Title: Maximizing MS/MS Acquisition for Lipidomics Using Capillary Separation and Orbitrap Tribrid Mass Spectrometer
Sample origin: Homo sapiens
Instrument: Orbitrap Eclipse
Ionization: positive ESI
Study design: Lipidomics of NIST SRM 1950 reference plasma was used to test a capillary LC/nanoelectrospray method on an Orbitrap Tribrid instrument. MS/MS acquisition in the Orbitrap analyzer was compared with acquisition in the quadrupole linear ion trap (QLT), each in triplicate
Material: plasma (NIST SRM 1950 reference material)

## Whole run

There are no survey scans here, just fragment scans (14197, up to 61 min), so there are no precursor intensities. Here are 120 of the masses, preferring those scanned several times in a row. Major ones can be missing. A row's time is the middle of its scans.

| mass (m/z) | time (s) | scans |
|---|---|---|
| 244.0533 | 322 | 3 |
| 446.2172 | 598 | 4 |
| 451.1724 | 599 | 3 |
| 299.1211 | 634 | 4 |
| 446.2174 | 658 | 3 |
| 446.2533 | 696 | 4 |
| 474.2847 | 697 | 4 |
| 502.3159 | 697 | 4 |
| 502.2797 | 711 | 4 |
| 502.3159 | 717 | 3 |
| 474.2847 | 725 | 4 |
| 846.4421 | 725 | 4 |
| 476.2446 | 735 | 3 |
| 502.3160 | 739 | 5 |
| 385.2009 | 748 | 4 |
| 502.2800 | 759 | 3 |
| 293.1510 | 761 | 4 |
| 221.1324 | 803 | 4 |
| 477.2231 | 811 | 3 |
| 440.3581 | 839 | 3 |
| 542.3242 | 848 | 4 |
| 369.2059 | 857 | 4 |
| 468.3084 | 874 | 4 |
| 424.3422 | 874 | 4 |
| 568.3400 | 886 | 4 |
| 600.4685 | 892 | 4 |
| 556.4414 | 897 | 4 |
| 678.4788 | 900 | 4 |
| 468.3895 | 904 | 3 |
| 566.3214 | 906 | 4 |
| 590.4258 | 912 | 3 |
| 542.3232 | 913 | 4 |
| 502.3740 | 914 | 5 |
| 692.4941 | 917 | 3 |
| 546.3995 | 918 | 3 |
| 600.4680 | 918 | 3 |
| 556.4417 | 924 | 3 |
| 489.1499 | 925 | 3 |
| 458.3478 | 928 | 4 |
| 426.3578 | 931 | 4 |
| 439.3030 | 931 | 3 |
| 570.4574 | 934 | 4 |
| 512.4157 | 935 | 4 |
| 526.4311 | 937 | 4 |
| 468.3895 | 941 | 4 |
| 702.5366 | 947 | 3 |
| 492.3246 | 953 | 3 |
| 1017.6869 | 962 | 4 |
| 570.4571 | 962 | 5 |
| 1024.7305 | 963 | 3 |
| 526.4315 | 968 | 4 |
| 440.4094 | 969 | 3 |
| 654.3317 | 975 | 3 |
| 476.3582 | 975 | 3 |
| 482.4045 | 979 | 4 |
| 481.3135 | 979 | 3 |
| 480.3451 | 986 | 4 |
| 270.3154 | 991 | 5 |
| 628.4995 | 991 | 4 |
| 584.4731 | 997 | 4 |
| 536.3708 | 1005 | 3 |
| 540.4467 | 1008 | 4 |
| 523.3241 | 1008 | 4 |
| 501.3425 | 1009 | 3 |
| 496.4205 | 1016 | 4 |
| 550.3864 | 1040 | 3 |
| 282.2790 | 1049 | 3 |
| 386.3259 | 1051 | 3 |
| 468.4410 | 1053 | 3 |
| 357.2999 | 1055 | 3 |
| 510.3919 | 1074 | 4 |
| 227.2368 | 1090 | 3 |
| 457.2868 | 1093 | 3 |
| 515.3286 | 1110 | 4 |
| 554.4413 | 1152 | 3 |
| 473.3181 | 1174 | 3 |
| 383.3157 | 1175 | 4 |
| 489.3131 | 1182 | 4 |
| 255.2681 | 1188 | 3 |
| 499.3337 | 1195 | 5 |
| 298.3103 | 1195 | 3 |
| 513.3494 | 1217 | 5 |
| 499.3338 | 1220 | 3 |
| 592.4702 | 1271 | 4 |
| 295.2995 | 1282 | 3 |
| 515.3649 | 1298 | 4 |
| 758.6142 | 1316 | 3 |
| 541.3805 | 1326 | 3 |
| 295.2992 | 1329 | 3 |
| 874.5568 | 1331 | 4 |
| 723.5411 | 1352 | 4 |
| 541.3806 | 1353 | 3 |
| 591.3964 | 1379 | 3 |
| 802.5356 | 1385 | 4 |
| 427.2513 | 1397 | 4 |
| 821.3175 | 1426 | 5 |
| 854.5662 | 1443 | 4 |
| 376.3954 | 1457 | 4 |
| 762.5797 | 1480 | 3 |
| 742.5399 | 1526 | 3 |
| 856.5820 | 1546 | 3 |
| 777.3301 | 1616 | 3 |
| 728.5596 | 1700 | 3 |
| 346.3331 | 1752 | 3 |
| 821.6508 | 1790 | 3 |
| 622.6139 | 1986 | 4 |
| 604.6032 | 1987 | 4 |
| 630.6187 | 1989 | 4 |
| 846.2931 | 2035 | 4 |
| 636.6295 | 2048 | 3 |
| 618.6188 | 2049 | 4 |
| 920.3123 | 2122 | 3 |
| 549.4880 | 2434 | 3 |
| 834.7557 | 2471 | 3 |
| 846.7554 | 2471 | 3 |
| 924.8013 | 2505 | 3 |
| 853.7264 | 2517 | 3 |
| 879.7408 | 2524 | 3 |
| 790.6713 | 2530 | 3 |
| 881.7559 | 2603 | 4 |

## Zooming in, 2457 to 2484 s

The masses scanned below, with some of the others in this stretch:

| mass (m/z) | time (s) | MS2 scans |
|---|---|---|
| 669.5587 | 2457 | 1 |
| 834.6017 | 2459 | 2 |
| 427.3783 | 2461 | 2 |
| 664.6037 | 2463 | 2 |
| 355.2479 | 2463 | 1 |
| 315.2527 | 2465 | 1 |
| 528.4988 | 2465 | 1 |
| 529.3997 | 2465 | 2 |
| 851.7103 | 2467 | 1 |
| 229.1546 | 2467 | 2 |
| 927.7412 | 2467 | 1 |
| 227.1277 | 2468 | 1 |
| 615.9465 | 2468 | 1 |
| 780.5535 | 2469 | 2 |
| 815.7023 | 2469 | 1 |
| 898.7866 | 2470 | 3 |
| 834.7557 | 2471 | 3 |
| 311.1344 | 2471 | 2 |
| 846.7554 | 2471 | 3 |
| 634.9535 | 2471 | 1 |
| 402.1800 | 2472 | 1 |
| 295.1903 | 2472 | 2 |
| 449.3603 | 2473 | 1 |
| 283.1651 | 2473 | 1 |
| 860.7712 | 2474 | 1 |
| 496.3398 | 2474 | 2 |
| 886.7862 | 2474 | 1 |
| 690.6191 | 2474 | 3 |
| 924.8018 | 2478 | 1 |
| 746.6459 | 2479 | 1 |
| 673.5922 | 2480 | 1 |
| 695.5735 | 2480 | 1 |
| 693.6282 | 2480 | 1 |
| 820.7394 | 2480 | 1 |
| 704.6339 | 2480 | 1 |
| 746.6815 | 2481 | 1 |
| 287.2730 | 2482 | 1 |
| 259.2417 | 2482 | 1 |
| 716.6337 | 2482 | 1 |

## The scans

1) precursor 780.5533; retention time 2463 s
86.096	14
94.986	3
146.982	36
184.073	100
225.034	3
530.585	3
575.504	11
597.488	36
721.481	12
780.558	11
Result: Ion formula C42H80NNaO8P+; adduct and structure open. Likely class: Glycerophospholipids.
Annotated peaks: 780.558: C42H80NNaO8P+ (precursor) | 597.488: C39H65O4+ | 146.982: C2H5NaO4P+ | 86.096: C5H12N+

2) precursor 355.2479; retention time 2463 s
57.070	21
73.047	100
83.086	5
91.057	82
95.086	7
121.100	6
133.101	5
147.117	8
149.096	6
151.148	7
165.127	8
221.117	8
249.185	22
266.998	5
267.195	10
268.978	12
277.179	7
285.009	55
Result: Likely siloxane background ion.

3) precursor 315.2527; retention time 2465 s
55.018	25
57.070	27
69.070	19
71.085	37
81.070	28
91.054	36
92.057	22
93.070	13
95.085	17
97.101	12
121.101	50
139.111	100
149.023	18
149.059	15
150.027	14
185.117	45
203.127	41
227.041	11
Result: Likely formula C18H34O4 ([M+H]+, ion C18H35O4+).
Possible structures for C18H34O4 [M+H]+ (probability): Dibutyl sebacate, CCCCOC(=O)CCCCCCCCC(=O)OCCCC, p=20% | bis(2-methylpropyl) decanedioate, CC(C)COC(=O)CCCCCCCCC(=O)OCC(C)C, p=5% | 10-octoxy-10-oxodecanoic acid, CCCCCCCCOC(=O)CCCCCCCCC(=O)O, p=4% | 10-(2-ethylhexoxy)-10-oxodecanoic acid, CCCCC(CC)COC(=O)CCCCCCCCC(=O)O, p=3% | something else, p=68%
Annotated peaks: 203.127: C10H19O4+ | 185.117: C10H17O3+ | 139.111: C9H15O+ | 121.101: C9H13+ | 97.101: C7H13+ | 95.085: C7H11+ | 93.070: C7H9+ | 91.054: C7H7+ | 81.070: C6H9+ | 71.085: C5H11+ | 69.070: C5H9+ | 57.070: C4H9+ | 55.018: C3H3O+

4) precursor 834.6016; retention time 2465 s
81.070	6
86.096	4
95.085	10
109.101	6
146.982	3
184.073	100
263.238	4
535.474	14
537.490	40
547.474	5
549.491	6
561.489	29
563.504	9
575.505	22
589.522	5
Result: Tentatively the lipid PC 40:6 (C48H84NO8P, [M+H]+). This scan alone may not settle the call.
Annotated peaks: 575.505: C40H65NO+• | 561.489: C39H63NO+• | 537.490: C37H63NO+• | 535.474: C37H61NO+• | 184.073: C5H15NO4P+ | 109.101: C8H13+ | 95.085: C7H11+ | 86.096: C5H12N+ | 81.070: C6H9+

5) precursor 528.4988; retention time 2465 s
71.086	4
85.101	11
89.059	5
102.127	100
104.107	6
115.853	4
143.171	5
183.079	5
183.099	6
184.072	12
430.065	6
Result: Tentative composition C32H66NO4+. The call may need more than this one scan.
Annotated peaks: 85.101: C6H13+ | 71.086: C5H11+

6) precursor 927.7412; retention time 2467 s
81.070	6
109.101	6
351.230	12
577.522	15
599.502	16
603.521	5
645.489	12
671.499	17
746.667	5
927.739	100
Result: Tentative composition C59H100NaO6+.
Annotated peaks: 927.739: C59H100NaO6+ (precursor) | 671.499: C43H68NaO4+ | 599.502: C39H67O4+ | 109.101: C8H13+ | 81.070: C6H9+

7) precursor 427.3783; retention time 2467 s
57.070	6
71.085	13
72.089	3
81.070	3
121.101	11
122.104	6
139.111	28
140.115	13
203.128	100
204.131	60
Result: Likely formula C26H50O4 ([M+H]+, ion C26H51O4+).
Annotated peaks: 203.128: C10H19O4+ | 139.111: C9H15O+ | 121.101: C9H13+ | 71.085: C5H11+ | 57.070: C4H9+

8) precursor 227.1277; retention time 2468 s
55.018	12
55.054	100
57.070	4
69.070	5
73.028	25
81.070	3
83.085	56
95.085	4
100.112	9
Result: Ion formula C12H19O4+; adduct and structure open.
Annotated peaks: 95.085: C7H11+ | 83.085: C6H11+ | 73.028: C3H5O2+ | 69.070: C5H9+ | 55.054: C4H7+ | 55.018: C3H3O+

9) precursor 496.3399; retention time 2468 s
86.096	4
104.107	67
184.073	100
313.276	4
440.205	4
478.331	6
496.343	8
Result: LPC 16:0, C24H50NO7P, [M+H]+; lysophosphatidylcholine by its class-specific fragments.
Annotated peaks: 496.343: C24H51NO7P+ (precursor) | 184.073: C5H15NO4P+ | 104.107: C5H14NO+ | 86.096: C5H12N+

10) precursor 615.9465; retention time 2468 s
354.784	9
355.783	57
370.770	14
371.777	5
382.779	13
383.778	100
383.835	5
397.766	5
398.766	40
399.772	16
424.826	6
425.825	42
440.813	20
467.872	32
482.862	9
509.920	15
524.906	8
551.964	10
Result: Likely inorganic or metal-containing ion.

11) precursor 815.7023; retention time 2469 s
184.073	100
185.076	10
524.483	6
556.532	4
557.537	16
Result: sphingomyelin; SM 42:1;O2; C47H95N2O6P; [M+H]+.
Annotated peaks: 184.073: C5H15NO4P+

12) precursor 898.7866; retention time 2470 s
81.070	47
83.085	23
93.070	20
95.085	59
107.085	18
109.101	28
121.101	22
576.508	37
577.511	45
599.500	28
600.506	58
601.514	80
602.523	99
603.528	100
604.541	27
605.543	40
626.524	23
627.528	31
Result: Level 3: TG 54:5 | C57H100O6 | [M+NH4]+.
Annotated peaks: 626.524: C41H70O4+• | 604.541: C39H72O4+• | 602.523: C39H70O4+• | 599.500: C39H67O4+ | 576.508: C37H68O4+• | 121.101: C9H13+ | 109.101: C8H13+ | 107.085: C8H11+ | 95.085: C7H11+ | 93.070: C7H9+ | 83.085: C6H11+ | 81.070: C6H9+

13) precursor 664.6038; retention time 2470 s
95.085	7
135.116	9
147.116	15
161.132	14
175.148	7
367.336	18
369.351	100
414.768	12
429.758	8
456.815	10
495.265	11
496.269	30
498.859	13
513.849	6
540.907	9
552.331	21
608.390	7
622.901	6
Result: Fragments are those of a cholesteryl ester. Mass fits CE 18:3, C45H74O2, as [M+NH4]+.
Annotated peaks: 369.351: C27H45+ | 367.336: C27H43+ | 175.148: C13H19+ | 161.132: C12H17+ | 147.116: C11H15+ | 135.116: C10H15+ | 95.085: C7H11+

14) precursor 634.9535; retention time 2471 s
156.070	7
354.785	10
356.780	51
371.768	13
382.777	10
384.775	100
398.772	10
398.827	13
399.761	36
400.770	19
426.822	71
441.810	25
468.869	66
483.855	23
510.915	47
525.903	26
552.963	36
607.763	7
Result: Likely inorganic or metal-containing ion.

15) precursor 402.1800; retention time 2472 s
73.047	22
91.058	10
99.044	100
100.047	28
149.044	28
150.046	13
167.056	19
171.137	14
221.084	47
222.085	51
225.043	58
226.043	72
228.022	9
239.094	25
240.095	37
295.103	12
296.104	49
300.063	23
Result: Small ions: 171.137 C10H19O2+, 167.056 C6H7N4O2+, 99.044 C5H7O2+.

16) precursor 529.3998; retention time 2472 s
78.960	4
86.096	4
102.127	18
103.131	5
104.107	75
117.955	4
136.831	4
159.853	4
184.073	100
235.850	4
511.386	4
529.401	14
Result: Candidate ion formulas, none certain: C32H53N2O4+ 0.85. Assuming C32H53N2O4+: peaks explained: 511.386 C32H51N2O3+, 104.107 C5H14NO+, 102.127 C6H16N+, 86.096 C5H12N+.

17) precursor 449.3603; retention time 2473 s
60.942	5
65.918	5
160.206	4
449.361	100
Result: Ion formula C26H50NaO4+; adduct and structure open. This ion alone may not settle the call.

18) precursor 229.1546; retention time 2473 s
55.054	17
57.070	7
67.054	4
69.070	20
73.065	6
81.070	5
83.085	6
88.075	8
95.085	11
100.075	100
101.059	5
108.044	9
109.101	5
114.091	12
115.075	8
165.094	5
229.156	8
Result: Tentative composition C11H21N2O3+.
Annotated peaks: 229.156: C11H21N2O3+ (precursor) | 115.075: C6H11O2+ | 114.091: C6H12NO+ | 109.101: C8H13+ | 108.044: C6H6NO+ | 101.059: C5H9O2+ | 100.075: C5H10NO+ | 95.085: C7H11+ | 88.075: C4H10NO+ | 83.085: C6H11+ | 81.070: C6H9+ | 73.065: C4H9O+ | 69.070: C5H9+ | 67.054: C5H7+ | 57.070: C4H9+ | 55.054: C4H7+

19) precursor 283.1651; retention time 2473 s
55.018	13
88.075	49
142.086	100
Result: Tentative composition C14H23N2O4+.
Annotated peaks: 142.086: C7H12NO2+ | 88.075: C4H10NO+ | 55.018: C3H3O+

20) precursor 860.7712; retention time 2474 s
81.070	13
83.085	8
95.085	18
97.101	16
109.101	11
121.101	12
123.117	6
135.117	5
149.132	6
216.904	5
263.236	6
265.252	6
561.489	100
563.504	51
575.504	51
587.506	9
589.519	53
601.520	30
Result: [M+NH4]+ of TG 51:3, C54H98O6 (rule-based lipid annotation).
Annotated peaks: 589.519: C38H69O4+ | 265.252: C18H33O+ | 263.236: C18H31O+ | 149.132: C11H17+ | 135.117: C10H15+ | 123.117: C9H15+ | 121.101: C9H13+ | 109.101: C8H13+ | 97.101: C7H13+ | 95.085: C7H11+ | 83.085: C6H11+ | 81.070: C6H9+

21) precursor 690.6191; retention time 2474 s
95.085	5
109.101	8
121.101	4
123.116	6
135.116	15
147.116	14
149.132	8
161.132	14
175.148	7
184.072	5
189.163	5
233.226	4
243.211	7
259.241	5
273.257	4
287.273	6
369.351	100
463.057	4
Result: CE 20:4, C47H76O2, [M+NH4]+; cholesteryl ester by its class-specific fragments.
Annotated peaks: 369.351: C27H45+ | 287.273: C21H35+ | 273.257: C20H33+ | 259.241: C19H31+ | 243.211: C18H27+ | 233.226: C17H29+ | 189.163: C14H21+ | 175.148: C13H19+ | 161.132: C12H17+ | 149.132: C11H17+ | 147.116: C11H15+ | 135.116: C10H15+ | 123.116: C9H15+ | 109.101: C8H13+ | 95.085: C7H11+

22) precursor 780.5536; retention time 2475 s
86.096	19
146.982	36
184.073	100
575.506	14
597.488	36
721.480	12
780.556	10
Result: Ion formula C42H80NNaO8P+; adduct and structure open. Likely class: Glycerophospholipids.
Annotated peaks: 780.556: C42H80NNaO8P+ (precursor) | 575.506: C40H65NO+• | 146.982: C2H5NaO4P+ | 86.096: C5H12N+

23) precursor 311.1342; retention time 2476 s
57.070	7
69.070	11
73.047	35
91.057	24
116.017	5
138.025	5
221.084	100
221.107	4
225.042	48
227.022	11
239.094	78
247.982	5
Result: Likely siloxane background ion.

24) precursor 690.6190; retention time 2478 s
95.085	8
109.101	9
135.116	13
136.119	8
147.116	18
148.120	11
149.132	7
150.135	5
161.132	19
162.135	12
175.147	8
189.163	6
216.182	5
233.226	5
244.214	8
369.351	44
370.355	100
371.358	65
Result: Ion formula C47H80NO2+; adduct and structure open. Much of the strong signal is not assigned to this ion.

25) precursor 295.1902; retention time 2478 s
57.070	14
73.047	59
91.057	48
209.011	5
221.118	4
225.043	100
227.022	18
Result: Likely siloxane background ion.

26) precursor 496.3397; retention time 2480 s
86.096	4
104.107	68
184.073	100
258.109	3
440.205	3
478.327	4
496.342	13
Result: lysophosphatidylcholine; LPC 16:0; C24H50NO7P; [M+H]+.
Annotated peaks: 496.342: C24H51NO7P+ (precursor) | 478.327: C24H49NO6P+ (H2O lost) | 184.073: C5H15NO4P+ | 104.107: C5H14NO+ | 86.096: C5H12N+

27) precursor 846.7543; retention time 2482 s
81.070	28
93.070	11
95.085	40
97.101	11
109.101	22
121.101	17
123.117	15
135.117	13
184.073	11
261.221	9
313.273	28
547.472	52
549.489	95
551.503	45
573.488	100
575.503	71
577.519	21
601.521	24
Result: [M+NH4]+ of TG 50:3, C53H96O6 (rule-based lipid annotation).
Annotated peaks: 577.519: C37H69O4+ | 575.503: C37H67O4+ | 551.503: C35H67O4+ | 547.472: C35H63O4+ | 313.273: C19H37O3+ | 261.221: C18H29O+ | 135.117: C10H15+ | 123.117: C9H15+ | 121.101: C9H13+ | 109.101: C8H13+ | 97.101: C7H13+ | 95.085: C7H11+ | 93.070: C7H9+ | 81.070: C6H9+

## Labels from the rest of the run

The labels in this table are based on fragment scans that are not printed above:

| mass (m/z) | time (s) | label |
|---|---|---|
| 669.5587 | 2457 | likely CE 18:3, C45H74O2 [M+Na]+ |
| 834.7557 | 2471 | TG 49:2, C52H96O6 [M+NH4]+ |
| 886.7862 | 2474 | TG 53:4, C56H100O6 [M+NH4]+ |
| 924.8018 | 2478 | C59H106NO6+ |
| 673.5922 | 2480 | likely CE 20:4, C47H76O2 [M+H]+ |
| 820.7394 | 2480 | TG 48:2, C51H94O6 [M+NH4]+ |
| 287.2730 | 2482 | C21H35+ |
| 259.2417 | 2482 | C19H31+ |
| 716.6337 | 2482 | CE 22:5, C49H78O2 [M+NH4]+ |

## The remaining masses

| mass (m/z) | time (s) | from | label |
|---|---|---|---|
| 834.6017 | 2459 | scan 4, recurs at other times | tentatively PC 40:6, C48H84NO8P [M+H]+ (perhaps background, or a peak's tail) |
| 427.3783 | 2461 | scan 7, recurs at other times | probably C26H50O4 [M+H]+ (perhaps background, or a peak's tail) |
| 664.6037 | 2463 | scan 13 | CE 18:3, C45H74O2 [M+NH4]+ |
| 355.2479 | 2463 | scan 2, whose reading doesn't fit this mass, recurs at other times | no label (perhaps background, or a peak's tail) |
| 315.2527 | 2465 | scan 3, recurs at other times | probably C18H34O4 [M+H]+ (perhaps background, or a peak's tail) |
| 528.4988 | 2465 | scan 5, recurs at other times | tentatively C32H66NO4+ (perhaps background, or a peak's tail) |
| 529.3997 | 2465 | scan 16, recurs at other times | no label (perhaps background, or a peak's tail) |
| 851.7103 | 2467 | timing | probably [M+Na]+ of the molecule that gives 846.7554 (TG 50:3) |
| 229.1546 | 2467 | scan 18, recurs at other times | tentatively C11H21N2O3+ (perhaps background, or a peak's tail) |
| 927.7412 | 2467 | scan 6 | tentatively C59H100NaO6+ |
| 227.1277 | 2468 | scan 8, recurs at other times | C12H19O4+ (perhaps background, or a peak's tail) |
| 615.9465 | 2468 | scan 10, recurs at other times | probably an inorganic or metal-containing ion (perhaps background, or a peak's tail) |
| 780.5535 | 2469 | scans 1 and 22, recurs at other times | C42H80NNaO8P+ (perhaps background, or a peak's tail) |
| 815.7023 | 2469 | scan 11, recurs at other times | SM 42:1;O2, C47H95N2O6P [M+H]+ (perhaps background, or a peak's tail) |
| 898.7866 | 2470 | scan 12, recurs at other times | TG 54:5, C57H100O6 [M+NH4]+ (perhaps background, or a peak's tail) |
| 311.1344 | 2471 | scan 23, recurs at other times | probably a siloxane background ion (perhaps background, or a peak's tail) |
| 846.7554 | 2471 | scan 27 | TG 50:3, C53H96O6 [M+NH4]+ |
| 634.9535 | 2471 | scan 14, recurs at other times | probably an inorganic or metal-containing ion (perhaps background, or a peak's tail) |
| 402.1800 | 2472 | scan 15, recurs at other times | no label (perhaps background, or a peak's tail) |
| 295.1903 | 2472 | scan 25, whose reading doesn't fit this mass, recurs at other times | no label (perhaps background, or a peak's tail) |
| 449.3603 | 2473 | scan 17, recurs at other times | probably C26H50NaO4+ (perhaps background, or a peak's tail) |
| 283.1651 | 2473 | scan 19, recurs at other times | tentatively C14H23N2O4+ (perhaps background, or a peak's tail) |
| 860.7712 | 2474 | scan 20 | TG 51:3, C54H98O6 [M+NH4]+ |
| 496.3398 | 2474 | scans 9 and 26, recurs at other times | LPC 16:0, C24H50NO7P [M+H]+ (perhaps background, or a peak's tail) |
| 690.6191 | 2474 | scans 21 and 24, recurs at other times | CE 20:4, C47H76O2 [M+NH4]+ (perhaps background, or a peak's tail) |
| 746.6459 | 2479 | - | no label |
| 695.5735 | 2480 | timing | probably [M+Na]+ of the molecule that gives 673.5922 (likely CE 20:4) |
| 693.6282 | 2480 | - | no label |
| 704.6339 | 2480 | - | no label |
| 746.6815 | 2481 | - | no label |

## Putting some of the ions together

- At 2471 s, 2 masses probably come from one molecule, TG 50:3 (C53H96O6): 846.7554 [M+NH4]+ and 851.7103 [M+Na]+.
- At 2480 s, 2 masses probably come from one molecule, likely CE 20:4 (C47H76O2): 673.5922 [M+H]+ and 695.5735 [M+Na]+.